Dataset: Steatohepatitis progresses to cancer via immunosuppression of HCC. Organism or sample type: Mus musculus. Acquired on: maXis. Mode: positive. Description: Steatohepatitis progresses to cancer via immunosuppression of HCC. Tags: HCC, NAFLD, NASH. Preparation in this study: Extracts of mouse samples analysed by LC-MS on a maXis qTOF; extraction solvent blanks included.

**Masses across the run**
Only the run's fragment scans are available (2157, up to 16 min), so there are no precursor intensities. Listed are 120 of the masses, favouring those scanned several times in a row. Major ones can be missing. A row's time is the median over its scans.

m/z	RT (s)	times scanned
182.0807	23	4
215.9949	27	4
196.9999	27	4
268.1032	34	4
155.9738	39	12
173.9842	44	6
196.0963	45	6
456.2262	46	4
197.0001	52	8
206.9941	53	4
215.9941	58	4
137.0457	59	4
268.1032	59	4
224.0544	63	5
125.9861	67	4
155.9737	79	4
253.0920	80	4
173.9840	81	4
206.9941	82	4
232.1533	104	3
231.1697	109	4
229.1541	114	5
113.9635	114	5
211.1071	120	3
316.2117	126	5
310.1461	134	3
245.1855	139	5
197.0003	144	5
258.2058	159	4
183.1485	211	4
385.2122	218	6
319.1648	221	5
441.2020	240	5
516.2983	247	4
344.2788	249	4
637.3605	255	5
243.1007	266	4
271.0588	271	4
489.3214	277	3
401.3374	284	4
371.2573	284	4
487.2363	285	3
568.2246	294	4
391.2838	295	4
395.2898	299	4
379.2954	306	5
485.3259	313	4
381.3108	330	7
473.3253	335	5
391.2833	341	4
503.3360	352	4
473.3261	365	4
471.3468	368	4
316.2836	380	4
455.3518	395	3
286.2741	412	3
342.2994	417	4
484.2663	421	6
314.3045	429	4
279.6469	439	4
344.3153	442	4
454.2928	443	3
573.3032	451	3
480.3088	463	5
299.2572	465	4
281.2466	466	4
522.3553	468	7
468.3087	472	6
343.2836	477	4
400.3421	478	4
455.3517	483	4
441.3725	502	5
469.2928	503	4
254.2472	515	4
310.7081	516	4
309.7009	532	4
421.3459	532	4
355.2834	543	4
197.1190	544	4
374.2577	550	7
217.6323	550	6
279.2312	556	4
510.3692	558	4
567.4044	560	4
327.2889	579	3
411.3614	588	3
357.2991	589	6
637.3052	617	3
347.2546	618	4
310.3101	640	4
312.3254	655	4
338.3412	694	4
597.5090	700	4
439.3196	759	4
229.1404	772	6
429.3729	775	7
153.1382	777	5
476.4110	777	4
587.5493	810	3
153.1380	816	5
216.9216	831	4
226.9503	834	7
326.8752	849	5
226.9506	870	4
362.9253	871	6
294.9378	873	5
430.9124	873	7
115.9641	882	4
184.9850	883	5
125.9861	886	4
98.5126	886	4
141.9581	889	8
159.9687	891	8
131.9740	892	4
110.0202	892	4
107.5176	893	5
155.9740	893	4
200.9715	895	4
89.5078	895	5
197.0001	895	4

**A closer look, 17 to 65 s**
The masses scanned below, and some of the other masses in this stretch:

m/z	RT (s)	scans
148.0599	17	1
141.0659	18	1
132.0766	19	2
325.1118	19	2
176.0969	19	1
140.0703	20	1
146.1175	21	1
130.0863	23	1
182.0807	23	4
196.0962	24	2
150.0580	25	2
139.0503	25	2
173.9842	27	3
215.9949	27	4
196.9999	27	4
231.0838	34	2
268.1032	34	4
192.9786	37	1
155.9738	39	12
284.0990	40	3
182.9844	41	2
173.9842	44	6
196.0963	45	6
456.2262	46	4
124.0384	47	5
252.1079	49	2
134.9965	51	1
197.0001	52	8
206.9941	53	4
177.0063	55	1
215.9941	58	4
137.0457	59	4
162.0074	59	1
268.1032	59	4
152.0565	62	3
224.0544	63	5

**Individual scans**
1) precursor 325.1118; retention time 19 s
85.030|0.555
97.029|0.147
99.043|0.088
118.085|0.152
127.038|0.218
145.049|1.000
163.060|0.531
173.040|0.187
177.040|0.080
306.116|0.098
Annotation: Ion formula C12H21O10+; adduct and structure open.
Annotated peaks: 177.040 = C6H9O6+ (loss of C6H12O4); 163.060 = C6H11O5+ (loss of C6H10O5); 145.049 = C6H9O4+ (loss of C6H12O6); 127.038 = C6H7O3+ (loss of C6H14O7); 99.043 = C5H7O2+; 97.029 = C5H5O2+

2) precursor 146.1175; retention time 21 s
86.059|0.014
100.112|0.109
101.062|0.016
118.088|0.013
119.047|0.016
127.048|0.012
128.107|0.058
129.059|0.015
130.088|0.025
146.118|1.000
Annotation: Ion formula C7H16NO2+; adduct and structure open.
Annotated peaks: 146.118 = precursor; 128.107 = C7H14NO+ (loss of H2O); 100.112 = C6H14N+ (loss of CH2O2); 86.059 = C4H8NO+ (loss of C3H8O)

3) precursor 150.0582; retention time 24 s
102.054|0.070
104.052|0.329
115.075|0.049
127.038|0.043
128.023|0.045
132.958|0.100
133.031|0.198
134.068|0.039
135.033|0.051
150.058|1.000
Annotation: Likely formula C5H11NO2S ([M+H]+, ion C5H12NO2S+).
Annotated peaks: 150.058 = precursor; 133.031 = C5H9O2S+ (loss of NH3); 104.052 = C4H10NS+ (loss of CH2O2); 102.054 = C4H8NO2+ (loss of CH4S)
Structure candidates for C5H11NO2S [M+H]+, most likely first: Methionine, CSCCC(N)C(=O)O 0.39; none of these 0.61

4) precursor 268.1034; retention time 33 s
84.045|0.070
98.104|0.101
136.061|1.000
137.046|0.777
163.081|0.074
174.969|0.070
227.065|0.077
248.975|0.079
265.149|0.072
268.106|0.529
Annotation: Neutral losses: C5H8O4 to 136.061.

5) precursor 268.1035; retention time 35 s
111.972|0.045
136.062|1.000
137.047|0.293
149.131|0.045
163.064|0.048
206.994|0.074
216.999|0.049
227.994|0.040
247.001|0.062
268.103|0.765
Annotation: Best ion formula, uncertain: C10H14N5O4+.
Annotated peaks: 268.103 = precursor; 137.047 = C7H7NO2+•; 136.062 = C5H6N5+ (loss of C5H8O4)
Structure candidates for C10H13N5O4 [M+H]+, most likely first: Adenosine, Nc1ncnc2c1ncn2C1OC(CO)C(O)C1O 0.26; 2-(hydroxymethyl)-5-(2-imino-1H-purin-9-yl)oxolane-3,4-diol, N=c1nc2c(c[nH]1)ncn2C1OC(CO)C(O)C1O 0.06; 2-(6-aminopurin-9-yl)-5-methoxyoxolane-3,4-diol, COC1OC(n2cnc3c(N)ncnc32)C(O)C1O 0.06; 2-(6-aminopurin-9-yl)oxane-3,4,5-triol, Nc1ncnc2c1ncn2C1OCC(O)C(O)C1O 0.04; none of these 0.58

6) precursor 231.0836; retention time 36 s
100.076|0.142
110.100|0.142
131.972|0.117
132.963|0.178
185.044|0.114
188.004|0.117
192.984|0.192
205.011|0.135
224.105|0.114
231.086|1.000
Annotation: No confident match or formula.

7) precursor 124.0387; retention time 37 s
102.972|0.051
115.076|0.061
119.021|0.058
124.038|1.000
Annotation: Best ion formula, uncertain: C6H6NO2+. This scan alone may not settle the call.

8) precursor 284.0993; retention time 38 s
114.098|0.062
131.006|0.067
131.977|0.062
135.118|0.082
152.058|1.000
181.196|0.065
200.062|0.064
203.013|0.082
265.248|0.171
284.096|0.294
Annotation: Ion formula C10H14N5O5+; adduct and structure open. This scan alone may not settle the call.
Annotated peaks: 284.096 = precursor; 152.058 = C7H8N2O2+•

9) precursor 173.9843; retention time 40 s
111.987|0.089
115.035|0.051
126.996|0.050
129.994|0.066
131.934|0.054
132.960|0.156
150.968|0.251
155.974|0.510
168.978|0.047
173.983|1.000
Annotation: Reads as inorganic or metal-containing ion.

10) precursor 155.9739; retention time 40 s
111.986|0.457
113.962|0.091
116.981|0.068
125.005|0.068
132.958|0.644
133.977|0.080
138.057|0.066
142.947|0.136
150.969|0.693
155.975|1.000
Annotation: Reads as inorganic or metal-containing ion.

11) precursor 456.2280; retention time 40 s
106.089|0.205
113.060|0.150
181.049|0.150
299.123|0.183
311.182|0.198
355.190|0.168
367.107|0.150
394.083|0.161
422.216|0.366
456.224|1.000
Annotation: Low-mass fragments fit 113.060 C6H9O2+.

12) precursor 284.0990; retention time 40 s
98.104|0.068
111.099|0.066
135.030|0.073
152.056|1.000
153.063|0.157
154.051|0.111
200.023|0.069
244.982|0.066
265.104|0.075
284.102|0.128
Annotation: Likely formula C10H13N5O5 ([M+H]+, ion C10H14N5O5+).
Annotated peaks: 284.102 = precursor; 152.056 = C5H6N5O+ (loss of C5H8O4); 135.030 = C5H3N4O+ (loss of C5H11NO4)

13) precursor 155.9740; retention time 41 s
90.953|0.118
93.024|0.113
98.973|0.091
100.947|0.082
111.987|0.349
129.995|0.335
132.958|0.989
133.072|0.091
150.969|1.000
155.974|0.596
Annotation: Reads as inorganic or metal-containing ion.

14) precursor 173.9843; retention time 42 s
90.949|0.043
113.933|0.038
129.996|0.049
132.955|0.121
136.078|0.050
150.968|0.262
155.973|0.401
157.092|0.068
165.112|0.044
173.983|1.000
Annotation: Neutral losses: H2O to 155.973.

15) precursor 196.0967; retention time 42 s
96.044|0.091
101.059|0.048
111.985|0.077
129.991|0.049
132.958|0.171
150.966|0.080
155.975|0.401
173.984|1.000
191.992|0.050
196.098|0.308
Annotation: Best ion formula, uncertain: C10H14NO3+. This scan alone may not settle the call. Much of the strong signal is not assigned to this ion.

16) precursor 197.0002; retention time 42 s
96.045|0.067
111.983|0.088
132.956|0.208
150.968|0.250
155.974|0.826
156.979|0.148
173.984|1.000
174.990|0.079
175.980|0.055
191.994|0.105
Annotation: Reads as inorganic or metal-containing ion.

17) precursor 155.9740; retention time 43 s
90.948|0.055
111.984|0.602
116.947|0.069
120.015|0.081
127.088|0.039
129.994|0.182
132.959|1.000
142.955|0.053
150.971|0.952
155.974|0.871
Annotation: Reads as inorganic or metal-containing ion.

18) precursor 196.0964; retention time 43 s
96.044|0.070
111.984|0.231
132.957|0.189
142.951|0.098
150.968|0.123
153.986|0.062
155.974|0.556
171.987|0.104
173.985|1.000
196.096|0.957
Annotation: Best ion formula, uncertain: C10H14NO3+. This scan alone may not settle the call. Much of the strong signal is not assigned to this ion.

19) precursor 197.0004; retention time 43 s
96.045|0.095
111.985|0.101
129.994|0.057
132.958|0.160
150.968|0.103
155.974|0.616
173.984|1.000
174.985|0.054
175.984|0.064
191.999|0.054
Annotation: Reads as inorganic or metal-containing ion.

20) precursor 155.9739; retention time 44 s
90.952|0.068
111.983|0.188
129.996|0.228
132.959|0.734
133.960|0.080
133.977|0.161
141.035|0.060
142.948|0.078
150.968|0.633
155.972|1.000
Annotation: Reads as inorganic or metal-containing ion.

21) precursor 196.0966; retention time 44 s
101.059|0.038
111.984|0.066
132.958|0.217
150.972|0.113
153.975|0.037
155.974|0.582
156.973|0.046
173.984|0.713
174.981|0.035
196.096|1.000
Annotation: Best ion formula, uncertain: C10H14NO3+. This scan alone may not settle the call. Much of the strong signal is not assigned to this ion.

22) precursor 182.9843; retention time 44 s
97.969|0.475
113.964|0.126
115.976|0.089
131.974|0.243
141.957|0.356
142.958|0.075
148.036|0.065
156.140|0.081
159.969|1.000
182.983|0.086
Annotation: Reads as inorganic or metal-containing ion.

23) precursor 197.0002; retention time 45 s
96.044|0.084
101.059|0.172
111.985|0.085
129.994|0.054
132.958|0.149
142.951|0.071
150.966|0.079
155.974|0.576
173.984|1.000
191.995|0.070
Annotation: Reads as inorganic or metal-containing ion.

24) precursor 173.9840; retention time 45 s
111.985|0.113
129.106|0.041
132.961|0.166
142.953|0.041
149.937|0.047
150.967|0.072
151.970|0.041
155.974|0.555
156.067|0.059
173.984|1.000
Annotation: Reads as inorganic or metal-containing ion. This scan alone may not settle the call.

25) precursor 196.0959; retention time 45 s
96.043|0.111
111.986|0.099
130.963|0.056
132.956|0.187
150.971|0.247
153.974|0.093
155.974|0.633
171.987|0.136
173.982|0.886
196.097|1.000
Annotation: Best ion formula, uncertain: C10H14NO3+. This scan alone may not settle the call. Much of the strong signal is not assigned to this ion.

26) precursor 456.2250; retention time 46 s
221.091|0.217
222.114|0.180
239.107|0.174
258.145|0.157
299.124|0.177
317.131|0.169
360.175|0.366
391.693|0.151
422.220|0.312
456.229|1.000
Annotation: Unknown.

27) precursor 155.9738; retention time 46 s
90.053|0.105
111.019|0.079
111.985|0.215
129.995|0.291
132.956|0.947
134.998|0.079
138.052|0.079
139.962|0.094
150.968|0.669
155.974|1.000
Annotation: Reads as inorganic or metal-containing ion.

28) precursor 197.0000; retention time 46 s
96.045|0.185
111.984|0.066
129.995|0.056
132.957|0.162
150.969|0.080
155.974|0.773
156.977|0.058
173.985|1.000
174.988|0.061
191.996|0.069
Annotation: Reads as inorganic or metal-containing ion.

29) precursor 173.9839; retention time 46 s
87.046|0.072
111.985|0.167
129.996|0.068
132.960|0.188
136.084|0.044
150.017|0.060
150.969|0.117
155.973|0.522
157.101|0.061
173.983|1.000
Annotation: Reads as inorganic or metal-containing ion. This scan alone may not settle the call.

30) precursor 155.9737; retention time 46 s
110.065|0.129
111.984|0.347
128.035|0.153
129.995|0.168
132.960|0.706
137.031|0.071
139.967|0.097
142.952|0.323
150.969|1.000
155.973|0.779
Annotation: Reads as inorganic or metal-containing ion.

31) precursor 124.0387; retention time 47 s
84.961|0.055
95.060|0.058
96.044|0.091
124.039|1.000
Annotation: Likely formula C6H5NO2 ([M+H]+, ion C6H6NO2+).

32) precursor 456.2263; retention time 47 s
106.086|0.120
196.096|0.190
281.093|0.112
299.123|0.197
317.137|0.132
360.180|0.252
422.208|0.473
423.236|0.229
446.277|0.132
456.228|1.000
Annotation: Low-mass fragments fit 106.086 C4H12NO2+.

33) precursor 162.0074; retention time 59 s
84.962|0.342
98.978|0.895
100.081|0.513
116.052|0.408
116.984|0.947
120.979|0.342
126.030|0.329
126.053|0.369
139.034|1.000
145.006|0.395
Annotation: Neutral losses: HCl to 126.030.

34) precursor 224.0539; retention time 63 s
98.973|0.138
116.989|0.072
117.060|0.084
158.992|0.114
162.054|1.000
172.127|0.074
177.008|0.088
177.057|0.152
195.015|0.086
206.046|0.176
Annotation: Likely formula C10H9NO5 ([M+H]+, ion C10H10NO5+). This scan alone may not settle the call.
Annotated peaks: 162.054 = C9H8NO2+ (loss of CH2O3)
Structure candidates for C10H9NO5 [M+H]+, most likely first: 2,3-dihydro-3,5-dihydroxy-2-oxo-3-indoleacetic acid, O=C(O)CC1(O)C(=O)Nc2ccc(O)cc21 0.32; 3-(2-carboxyethanimidoyl)-2-hydroxybenzoic acid, N=C(CC(=O)O)c1cccc(C(=O)O)c1O 0.03; none of these 0.65

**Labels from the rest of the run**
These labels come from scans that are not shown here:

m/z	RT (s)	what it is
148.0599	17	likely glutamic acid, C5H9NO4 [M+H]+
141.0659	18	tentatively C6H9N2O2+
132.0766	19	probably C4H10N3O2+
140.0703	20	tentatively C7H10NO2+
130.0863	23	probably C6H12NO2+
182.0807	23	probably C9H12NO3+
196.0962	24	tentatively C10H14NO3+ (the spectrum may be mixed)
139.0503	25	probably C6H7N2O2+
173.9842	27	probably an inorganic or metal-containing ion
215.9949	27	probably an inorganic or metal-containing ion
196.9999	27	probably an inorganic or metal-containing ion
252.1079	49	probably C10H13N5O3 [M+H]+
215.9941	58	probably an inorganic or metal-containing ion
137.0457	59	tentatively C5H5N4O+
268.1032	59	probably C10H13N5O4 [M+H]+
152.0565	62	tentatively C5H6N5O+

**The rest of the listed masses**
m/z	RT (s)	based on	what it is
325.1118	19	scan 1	C12H21O10+
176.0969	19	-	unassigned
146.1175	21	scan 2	C7H16NO2+
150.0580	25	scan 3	probably C5H11NO2S [M+H]+
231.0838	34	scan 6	unassigned
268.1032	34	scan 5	tentatively C10H14N5O4+
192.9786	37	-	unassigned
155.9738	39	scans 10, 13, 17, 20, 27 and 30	probably an inorganic or metal-containing ion
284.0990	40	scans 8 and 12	probably C10H13N5O5 [M+H]+
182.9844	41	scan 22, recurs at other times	probably an inorganic or metal-containing ion (perhaps background, or a peak's tail)
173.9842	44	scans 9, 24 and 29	probably an inorganic or metal-containing ion
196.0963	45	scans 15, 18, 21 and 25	tentatively C10H14NO3+ (the spectrum may be mixed)
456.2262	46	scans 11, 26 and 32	unassigned
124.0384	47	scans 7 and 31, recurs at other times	probably C6H5NO2 [M+H]+ (perhaps background, or a peak's tail)
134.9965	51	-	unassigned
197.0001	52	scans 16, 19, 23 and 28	probably an inorganic or metal-containing ion
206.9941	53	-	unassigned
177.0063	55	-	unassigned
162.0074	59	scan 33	unassigned
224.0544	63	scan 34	probably C10H9NO5 [M+H]+